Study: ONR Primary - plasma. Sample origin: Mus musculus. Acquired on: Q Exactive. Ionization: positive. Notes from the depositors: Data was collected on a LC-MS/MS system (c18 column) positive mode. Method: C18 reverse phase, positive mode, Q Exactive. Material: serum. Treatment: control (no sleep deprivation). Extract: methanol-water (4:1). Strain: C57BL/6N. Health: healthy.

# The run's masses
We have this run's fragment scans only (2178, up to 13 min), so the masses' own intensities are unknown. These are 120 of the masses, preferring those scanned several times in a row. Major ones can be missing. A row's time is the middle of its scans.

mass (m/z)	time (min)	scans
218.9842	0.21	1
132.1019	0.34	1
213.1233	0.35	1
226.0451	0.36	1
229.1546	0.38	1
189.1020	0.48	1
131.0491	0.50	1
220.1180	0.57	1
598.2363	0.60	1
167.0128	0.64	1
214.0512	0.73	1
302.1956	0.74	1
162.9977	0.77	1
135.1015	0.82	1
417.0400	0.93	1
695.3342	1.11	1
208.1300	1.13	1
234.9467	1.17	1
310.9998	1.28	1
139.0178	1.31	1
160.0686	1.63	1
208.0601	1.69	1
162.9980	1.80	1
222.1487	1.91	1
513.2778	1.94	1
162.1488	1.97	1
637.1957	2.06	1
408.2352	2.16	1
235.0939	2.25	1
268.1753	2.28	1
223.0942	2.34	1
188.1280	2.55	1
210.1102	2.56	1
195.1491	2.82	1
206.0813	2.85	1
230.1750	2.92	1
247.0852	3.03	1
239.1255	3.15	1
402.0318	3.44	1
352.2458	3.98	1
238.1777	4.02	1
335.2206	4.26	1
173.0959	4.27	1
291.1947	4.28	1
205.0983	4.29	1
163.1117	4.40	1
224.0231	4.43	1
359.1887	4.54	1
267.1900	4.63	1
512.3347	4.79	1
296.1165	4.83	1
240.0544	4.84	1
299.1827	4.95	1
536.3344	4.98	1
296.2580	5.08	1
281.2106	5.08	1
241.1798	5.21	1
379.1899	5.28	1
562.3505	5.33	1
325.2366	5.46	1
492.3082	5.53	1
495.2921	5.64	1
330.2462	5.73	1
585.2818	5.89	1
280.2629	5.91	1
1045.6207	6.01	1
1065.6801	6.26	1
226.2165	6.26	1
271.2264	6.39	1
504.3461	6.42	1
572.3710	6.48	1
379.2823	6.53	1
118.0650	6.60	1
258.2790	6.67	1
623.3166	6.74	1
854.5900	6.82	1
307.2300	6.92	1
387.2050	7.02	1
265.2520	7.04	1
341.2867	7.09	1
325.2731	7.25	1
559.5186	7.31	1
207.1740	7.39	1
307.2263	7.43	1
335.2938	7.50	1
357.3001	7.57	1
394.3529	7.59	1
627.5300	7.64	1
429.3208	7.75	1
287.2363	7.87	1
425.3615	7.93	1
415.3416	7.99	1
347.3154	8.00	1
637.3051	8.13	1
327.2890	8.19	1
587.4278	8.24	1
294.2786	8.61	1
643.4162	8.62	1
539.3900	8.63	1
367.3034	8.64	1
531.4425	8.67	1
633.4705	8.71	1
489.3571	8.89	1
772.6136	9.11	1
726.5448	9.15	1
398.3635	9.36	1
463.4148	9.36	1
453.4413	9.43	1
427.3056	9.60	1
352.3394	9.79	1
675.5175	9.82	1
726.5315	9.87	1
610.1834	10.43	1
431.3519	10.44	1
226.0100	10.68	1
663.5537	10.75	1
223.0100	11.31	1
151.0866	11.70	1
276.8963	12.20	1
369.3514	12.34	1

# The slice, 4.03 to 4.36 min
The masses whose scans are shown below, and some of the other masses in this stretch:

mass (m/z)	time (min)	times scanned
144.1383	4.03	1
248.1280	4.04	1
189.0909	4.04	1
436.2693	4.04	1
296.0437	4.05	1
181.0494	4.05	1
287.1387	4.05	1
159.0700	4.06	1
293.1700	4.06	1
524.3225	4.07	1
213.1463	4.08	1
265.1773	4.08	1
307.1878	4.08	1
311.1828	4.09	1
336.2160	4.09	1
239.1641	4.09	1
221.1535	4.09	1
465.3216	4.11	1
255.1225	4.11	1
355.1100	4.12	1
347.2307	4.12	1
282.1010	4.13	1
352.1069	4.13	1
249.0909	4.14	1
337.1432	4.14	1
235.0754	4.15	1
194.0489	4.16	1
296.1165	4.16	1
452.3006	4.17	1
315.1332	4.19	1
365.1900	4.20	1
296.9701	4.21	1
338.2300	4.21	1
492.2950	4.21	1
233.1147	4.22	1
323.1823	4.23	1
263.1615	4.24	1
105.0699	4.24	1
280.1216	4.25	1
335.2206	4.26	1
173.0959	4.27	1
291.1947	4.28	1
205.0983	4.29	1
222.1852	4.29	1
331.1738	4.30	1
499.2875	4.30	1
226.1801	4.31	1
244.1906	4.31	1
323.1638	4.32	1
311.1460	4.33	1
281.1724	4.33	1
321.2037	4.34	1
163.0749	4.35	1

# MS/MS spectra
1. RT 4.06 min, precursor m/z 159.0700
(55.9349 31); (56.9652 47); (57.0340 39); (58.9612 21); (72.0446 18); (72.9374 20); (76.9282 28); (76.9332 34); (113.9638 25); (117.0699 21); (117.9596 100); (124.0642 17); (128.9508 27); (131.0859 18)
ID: No annotation.

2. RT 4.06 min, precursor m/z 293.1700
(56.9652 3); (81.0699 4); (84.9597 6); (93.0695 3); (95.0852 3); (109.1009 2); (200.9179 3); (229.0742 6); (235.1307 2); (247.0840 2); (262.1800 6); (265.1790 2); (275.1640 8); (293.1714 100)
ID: Low-mass fragments fit 95.0852 C7H11+, 93.0695 C7H9+, 81.0699 C6H9+.

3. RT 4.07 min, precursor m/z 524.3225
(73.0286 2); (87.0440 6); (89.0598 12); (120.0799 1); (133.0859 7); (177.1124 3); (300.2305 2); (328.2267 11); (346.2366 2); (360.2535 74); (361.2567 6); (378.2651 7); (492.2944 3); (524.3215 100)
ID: Tentative composition C28H46NO8+.
Peak formulas, by exact mass: 524.3215 C28H46NO8+ precursor | 378.2651 C22H36NO4+ | 360.2535 C22H34NO3+ | 328.2267 C21H30NO2+ | 87.0440 C4H7O2+

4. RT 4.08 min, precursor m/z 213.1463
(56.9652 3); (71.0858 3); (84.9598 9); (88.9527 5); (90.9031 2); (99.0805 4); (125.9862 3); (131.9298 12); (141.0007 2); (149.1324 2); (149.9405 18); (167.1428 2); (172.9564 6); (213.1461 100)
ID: Reads as inorganic or metal-containing ion. A better scan would help confirm this.

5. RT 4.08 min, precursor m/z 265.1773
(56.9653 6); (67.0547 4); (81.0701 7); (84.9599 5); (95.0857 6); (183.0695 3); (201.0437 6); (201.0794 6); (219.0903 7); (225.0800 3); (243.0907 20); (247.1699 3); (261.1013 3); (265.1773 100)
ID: Low-mass fragments fit 95.0857 C7H11+, 81.0701 C6H9+, 67.0547 C5H7+.

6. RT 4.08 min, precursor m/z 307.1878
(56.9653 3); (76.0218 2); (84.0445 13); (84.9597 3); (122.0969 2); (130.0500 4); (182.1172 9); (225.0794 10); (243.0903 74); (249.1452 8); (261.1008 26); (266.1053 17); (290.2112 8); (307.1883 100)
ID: Low-mass fragments fit 130.0500 C5H8NO3+, 84.0445 C4H6NO+. Possible markers: 84.0445 (glutamate or glutamine fragment).

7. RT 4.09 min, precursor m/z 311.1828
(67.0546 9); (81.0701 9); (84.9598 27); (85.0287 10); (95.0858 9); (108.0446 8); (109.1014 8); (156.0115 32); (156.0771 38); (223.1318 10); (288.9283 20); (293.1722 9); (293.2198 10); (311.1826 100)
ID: Tentative composition C15H28NaO5+. This ion alone may not settle the call.

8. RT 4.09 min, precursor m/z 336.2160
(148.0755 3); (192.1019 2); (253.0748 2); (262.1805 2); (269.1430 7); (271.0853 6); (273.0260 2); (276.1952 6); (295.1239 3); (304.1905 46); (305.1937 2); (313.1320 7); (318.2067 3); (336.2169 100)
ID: Tentative composition C19H30NO4+.
Peak formulas, by exact mass: 336.2169 C19H30NO4+ precursor | 318.2067 C19H28NO3+ (loss of H2O) | 304.1905 C18H26NO3+ (loss of CH4O) | 276.1952 C17H26NO2+ (loss of C2H4O2) | 262.1805 C16H24NO2+ (loss of C3H6O2) | 148.0755 C9H10NO+
Chance of each structure for C19H29NO4 [M+H]+: CCCC(=O)C1=C(N2CCCCC2)CC(C)(C)C(C(=O)OC)C1=O: 0.05 | COc1cc2c(cc1OC)C(C1(O)CCC(OC)CC1)CN(C)C2: 0.05 | other: 0.90

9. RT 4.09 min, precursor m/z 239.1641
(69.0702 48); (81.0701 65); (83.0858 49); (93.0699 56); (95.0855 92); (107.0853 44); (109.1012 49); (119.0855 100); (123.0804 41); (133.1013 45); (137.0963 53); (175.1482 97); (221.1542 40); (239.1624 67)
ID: Composition C14H23O3+; not identified further.
Peak formulas, by exact mass: 239.1624 C14H23O3+ precursor | 221.1542 C14H21O2+ (loss of H2O) | 175.1482 C13H19+ (loss of CH2O2 + H2O) | 137.0963 C9H13O+ | 133.1013 C10H13+ | 123.0804 C8H11O+ | 119.0855 C9H11+ | 109.1012 C8H13+ | 107.0853 C8H11+ | 95.0855 C7H11+ | 93.0699 C7H9+ | 83.0858 C6H11+ | 81.0701 C6H9+ | 69.0702 C5H9+

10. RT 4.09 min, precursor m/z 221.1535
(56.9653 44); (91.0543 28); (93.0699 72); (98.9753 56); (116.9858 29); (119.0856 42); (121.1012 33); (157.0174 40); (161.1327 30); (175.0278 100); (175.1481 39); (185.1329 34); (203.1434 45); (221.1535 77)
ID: Composition C14H21O2+; not identified further.
Peak formulas, by exact mass: 221.1535 C14H21O2+ precursor | 203.1434 C14H19O+ (loss of H2O) | 185.1329 C14H17+ (loss of 2 H2O) | 175.1481 C13H19+ (loss of CH2O2) | 161.1327 C12H17+ (loss of C2H4O2) | 121.1012 C9H13+ | 119.0856 C9H11+ | 93.0699 C7H9+ | 91.0543 C7H7+

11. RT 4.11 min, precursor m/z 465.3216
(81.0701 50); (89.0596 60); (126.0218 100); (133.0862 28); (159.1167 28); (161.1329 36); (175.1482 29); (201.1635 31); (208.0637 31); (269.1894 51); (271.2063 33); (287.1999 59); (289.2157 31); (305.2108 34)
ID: Ion C27H45O6+, likely [M+H]+ of C27H44O6; structure open. Likely class: Steroids and steroid derivatives.
Peak formulas, by exact mass: 305.2108 C19H29O3+ | 289.2157 C19H29O2+ | 287.1999 C19H27O2+ | 271.2063 C19H27O+ | 201.1635 C15H21+ | 175.1482 C13H19+ | 161.1329 C12H17+ | 159.1167 C12H15+ | 81.0701 C6H9+

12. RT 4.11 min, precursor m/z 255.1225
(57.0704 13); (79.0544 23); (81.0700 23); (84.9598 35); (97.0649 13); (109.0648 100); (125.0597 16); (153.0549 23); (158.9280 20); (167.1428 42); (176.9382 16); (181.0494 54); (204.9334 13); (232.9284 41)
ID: Ion C13H19O5+, likely [M+H]+ of C13H18O5; structure open.
Peak formulas, by exact mass: 181.0494 C9H9O4+ (loss of C4H10O) | 167.1428 C11H19O+ (loss of C2O4) | 153.0549 C8H9O3+ | 125.0597 C7H9O2+ | 109.0648 C7H9O+ | 97.0649 C6H9O+ | 81.0700 C6H9+ | 79.0544 C6H7+ | 57.0704 C4H9+

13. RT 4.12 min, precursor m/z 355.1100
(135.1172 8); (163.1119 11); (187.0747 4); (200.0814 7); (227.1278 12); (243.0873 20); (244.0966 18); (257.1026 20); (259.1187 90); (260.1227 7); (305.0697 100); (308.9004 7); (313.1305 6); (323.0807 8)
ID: Low-mass fragments fit 163.1119 C11H15O+, 135.1172 C10H15+.

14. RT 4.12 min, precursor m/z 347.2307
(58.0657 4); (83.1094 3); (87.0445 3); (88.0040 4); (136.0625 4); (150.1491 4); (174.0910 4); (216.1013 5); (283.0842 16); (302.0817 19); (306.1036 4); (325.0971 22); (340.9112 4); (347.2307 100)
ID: Low-mass fragments fit 87.0445 C4H7O2+, 58.0657 C3H8N+.

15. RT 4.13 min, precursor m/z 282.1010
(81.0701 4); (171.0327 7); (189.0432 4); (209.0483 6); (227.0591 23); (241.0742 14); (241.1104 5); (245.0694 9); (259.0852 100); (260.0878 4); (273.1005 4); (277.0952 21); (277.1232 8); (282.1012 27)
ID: Reads as metal adduct ion.

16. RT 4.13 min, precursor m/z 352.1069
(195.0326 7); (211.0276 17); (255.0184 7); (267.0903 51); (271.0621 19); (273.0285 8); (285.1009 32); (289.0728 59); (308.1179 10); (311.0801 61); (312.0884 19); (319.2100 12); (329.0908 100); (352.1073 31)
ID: Reads as metal adduct ion.

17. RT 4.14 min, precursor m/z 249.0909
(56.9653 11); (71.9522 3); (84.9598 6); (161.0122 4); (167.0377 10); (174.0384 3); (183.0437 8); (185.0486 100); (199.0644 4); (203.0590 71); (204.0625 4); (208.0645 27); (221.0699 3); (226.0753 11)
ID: Reads as calcium adduct ion (CaC11H17N2O2+).

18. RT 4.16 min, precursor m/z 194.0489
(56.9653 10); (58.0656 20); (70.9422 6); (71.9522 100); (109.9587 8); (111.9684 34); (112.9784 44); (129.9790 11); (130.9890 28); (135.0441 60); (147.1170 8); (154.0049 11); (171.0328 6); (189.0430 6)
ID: Low-mass fragments fit 58.0656 C3H8N+.

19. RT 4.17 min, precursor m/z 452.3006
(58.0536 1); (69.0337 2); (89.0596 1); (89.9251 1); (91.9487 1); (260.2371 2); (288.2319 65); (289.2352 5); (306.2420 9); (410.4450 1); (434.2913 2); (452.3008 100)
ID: Tentative composition C25H42NO6+. A better scan would help confirm this.
Peak formulas, by exact mass: 452.3008 C25H42NO6+ precursor | 306.2420 C19H32NO2+ | 288.2319 C19H30NO+

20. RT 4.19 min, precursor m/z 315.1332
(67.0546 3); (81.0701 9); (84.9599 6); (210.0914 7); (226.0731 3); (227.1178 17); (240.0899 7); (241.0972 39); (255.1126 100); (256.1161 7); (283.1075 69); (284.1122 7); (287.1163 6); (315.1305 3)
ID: Ion C17H19N2O4+, likely [M+H]+ of C17H18N2O4; structure open.
Peak formulas, by exact mass: 315.1305 C17H19N2O4+ precursor | 283.1075 C16H15N2O3+ (loss of CH4O) | 255.1126 C15H15N2O2+ (loss of C2H4O2) | 241.0972 C14H13N2O2+ (loss of C3H6O2) | 227.1178 C14H15N2O+ (loss of C3H4O3) | 210.0914 C14H12NO+ | 81.0701 C6H9+

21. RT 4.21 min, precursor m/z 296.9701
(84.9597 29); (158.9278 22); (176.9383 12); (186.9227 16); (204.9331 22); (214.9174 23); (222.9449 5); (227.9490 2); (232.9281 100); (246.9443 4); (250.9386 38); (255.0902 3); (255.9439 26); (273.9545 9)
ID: Reads as inorganic or metal-containing ion.

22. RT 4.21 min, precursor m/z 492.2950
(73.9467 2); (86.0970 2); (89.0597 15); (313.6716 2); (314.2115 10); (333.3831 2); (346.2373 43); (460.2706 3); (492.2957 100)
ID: Tentative composition C27H42NO7+.
Peak formulas, by exact mass: 492.2957 C27H42NO7+ precursor | 460.2706 C26H38NO6+ (loss of CH4O) | 346.2373 C21H32NO3+ | 314.2115 C20H28NO2+ | 86.0970 C5H12N+

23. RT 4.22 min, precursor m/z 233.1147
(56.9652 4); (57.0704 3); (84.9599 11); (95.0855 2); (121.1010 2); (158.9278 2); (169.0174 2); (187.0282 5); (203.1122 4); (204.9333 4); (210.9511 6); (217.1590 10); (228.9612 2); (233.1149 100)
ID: Tentative composition C12H18NaO3+. This ion alone may not settle the call.

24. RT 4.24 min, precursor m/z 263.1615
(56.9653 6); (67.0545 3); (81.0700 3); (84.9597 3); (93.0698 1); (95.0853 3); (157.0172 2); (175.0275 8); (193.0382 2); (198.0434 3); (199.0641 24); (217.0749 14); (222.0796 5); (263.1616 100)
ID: Tentative composition C14H24NaO3+. The call may need more than this one scan.

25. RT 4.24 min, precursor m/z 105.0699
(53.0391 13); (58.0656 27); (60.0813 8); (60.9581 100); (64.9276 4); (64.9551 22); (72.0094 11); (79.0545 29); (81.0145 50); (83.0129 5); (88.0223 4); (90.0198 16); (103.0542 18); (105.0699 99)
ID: Composition C8H9+; not identified further. Some main peaks are unassigned, so the spectrum may be mixed.

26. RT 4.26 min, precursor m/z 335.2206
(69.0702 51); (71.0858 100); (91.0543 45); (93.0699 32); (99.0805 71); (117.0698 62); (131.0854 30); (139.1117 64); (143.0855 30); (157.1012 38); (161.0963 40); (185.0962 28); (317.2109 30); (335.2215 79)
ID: Composition C20H31O4+; not identified further.
Peak formulas, by exact mass: 335.2215 C20H31O4+ precursor | 317.2109 C20H29O3+ (loss of H2O) | 161.0963 C11H13O+ | 157.1012 C12H13+ | 143.0855 C11H11+ | 139.1117 C9H15O+ | 131.0854 C10H11+ | 117.0698 C9H9+ | 99.0805 C6H11O+ | 93.0699 C7H9+ | 91.0543 C7H7+ | 71.0858 C5H11+ | 69.0702 C5H9+

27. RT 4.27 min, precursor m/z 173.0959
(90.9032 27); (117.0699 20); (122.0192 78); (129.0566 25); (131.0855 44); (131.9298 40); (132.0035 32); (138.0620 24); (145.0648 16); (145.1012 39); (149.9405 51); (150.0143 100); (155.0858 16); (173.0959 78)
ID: Composition C12H13O+; not identified further. Some main peaks are unassigned, so the spectrum may be mixed.

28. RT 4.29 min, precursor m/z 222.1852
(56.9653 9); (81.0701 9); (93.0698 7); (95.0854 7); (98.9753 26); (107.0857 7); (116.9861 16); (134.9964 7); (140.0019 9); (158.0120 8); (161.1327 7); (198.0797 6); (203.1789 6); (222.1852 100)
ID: Tentative composition C14H24NO+.

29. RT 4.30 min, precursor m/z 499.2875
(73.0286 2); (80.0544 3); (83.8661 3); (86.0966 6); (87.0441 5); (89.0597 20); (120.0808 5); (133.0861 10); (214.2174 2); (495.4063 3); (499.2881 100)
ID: Low-mass fragments fit 133.0861 C6H13O3+, 120.0808 C8H10N+, 89.0597 C4H9O2+, 87.0441 C4H7O2+, 86.0966 C5H12N+, 73.0286 C3H5O2+. Possible markers: 133.0861 (polyethylene glycol unit), 120.0808 (phenylalanine immonium), 89.0597 (polyethylene glycol unit).

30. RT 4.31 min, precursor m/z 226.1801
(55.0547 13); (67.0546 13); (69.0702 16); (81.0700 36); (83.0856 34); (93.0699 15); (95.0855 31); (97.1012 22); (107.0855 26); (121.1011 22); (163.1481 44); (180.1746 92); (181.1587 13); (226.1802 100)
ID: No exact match. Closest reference: FA 13:1;O2 ([M+H-H2O]+ 227.1642), shifted by -0.9840 (+HN -O). Ion formula C13H24NO2+. Probably O replaced by NH (such as acid to amide); the site is not known. Treat the relationship as a lead only.
Peak formulas, by exact mass: 226.1802 C13H24NO2+ precursor | 181.1587 C12H21O+ (loss of CH3NO) | 180.1746 C12H22N+ (loss of CH2O2) | 163.1481 C12H19+ (loss of CH5NO2) | 121.1011 C9H13+ | 107.0855 C8H11+ | 97.1012 C7H13+ | 95.0855 C7H11+ | 93.0699 C7H9+ | 83.0856 C6H11+ | 81.0700 C6H9+ | 69.0702 C5H9+ | 67.0546 C5H7+ | 55.0547 C4H7+

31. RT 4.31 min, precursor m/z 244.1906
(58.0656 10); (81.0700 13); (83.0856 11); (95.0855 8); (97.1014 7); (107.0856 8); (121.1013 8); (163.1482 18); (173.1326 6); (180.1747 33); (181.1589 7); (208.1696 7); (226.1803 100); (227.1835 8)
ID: Ion C13H26NO3+, likely [M+H]+ of C13H25NO3; structure open. Likely class: Fatty Acyls.
Peak formulas, by exact mass: 226.1803 C13H24NO2+ (loss of H2O) | 208.1696 C13H22NO+ (loss of 2 H2O) | 181.1589 C12H21O+ (loss of CH5NO2) | 180.1747 C12H22N+ (loss of CH2O2 + H2O) | 173.1326 C13H17+ | 163.1482 C12H19+ | 121.1013 C9H13+ | 107.0856 C8H11+ | 97.1014 C7H13+ | 95.0855 C7H11+ | 83.0856 C6H11+ | 81.0700 C6H9+ | 58.0656 C3H8N+
Chance of each structure for C13H25NO3 [M+H]+: 13-amino-13-oxotridecanoic acid, NC(=O)CCCCCCCCCCCC(=O)O (in silico): 0.21 | other: 0.79

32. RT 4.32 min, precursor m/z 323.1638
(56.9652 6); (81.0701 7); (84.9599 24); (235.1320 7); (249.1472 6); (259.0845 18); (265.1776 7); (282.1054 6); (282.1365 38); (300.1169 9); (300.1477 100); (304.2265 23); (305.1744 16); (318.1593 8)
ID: Low-mass fragments fit 81.0701 C6H9+.

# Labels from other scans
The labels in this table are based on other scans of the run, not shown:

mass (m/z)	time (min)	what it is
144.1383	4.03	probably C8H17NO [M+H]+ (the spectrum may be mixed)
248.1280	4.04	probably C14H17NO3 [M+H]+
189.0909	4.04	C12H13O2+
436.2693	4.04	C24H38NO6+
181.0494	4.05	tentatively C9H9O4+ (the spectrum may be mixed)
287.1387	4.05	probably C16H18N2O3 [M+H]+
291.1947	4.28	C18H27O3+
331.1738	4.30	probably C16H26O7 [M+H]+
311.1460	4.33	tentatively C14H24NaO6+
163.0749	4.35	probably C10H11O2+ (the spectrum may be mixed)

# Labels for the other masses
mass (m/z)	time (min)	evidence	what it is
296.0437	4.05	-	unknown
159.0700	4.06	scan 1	unknown
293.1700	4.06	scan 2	unknown
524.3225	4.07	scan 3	tentatively C28H46NO8+
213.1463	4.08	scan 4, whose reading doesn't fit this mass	unknown
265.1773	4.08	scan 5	unknown
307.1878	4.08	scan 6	unknown
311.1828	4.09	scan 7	tentatively C15H28NaO5+
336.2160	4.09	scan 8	tentatively C19H30NO4+
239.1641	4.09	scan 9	C14H23O3+
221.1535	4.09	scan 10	C14H21O2+
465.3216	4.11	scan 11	probably C27H44O6 [M+H]+
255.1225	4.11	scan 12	probably C13H18O5 [M+H]+
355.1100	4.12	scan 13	unknown
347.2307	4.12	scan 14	unknown
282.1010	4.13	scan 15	probably a metal adduct ion
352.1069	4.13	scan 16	probably a metal adduct ion
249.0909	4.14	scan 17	probably a calcium adduct ion
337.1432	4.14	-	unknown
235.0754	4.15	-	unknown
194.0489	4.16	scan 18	unknown
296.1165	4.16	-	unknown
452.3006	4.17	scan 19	tentatively C25H42NO6+
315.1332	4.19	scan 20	probably C17H18N2O4 [M+H]+
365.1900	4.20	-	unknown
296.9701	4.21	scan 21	probably an inorganic or metal-containing ion
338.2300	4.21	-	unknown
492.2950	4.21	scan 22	tentatively C27H42NO7+
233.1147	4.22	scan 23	tentatively C12H18NaO3+
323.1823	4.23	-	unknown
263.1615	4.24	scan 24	tentatively C14H24NaO3+
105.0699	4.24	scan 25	probably C8H9+ (the spectrum may be mixed)
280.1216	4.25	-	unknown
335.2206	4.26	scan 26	C20H31O4+
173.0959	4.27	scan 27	probably C12H13O+ (the spectrum may be mixed)
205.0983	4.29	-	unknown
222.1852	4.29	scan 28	tentatively C14H24NO+
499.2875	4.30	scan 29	unknown
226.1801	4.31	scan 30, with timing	probably [M+H-H2O]+ of the molecule that gives 244.1906 (C13H25NO3)
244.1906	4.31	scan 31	probably C13H25NO3 [M+H]+
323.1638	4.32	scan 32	unknown
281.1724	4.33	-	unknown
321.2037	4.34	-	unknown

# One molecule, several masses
- At 4.31 min, 2 masses probably come from one molecule, C13H25NO3: 244.1906 [M+H]+ and 226.1801 [M+H-H2O]+.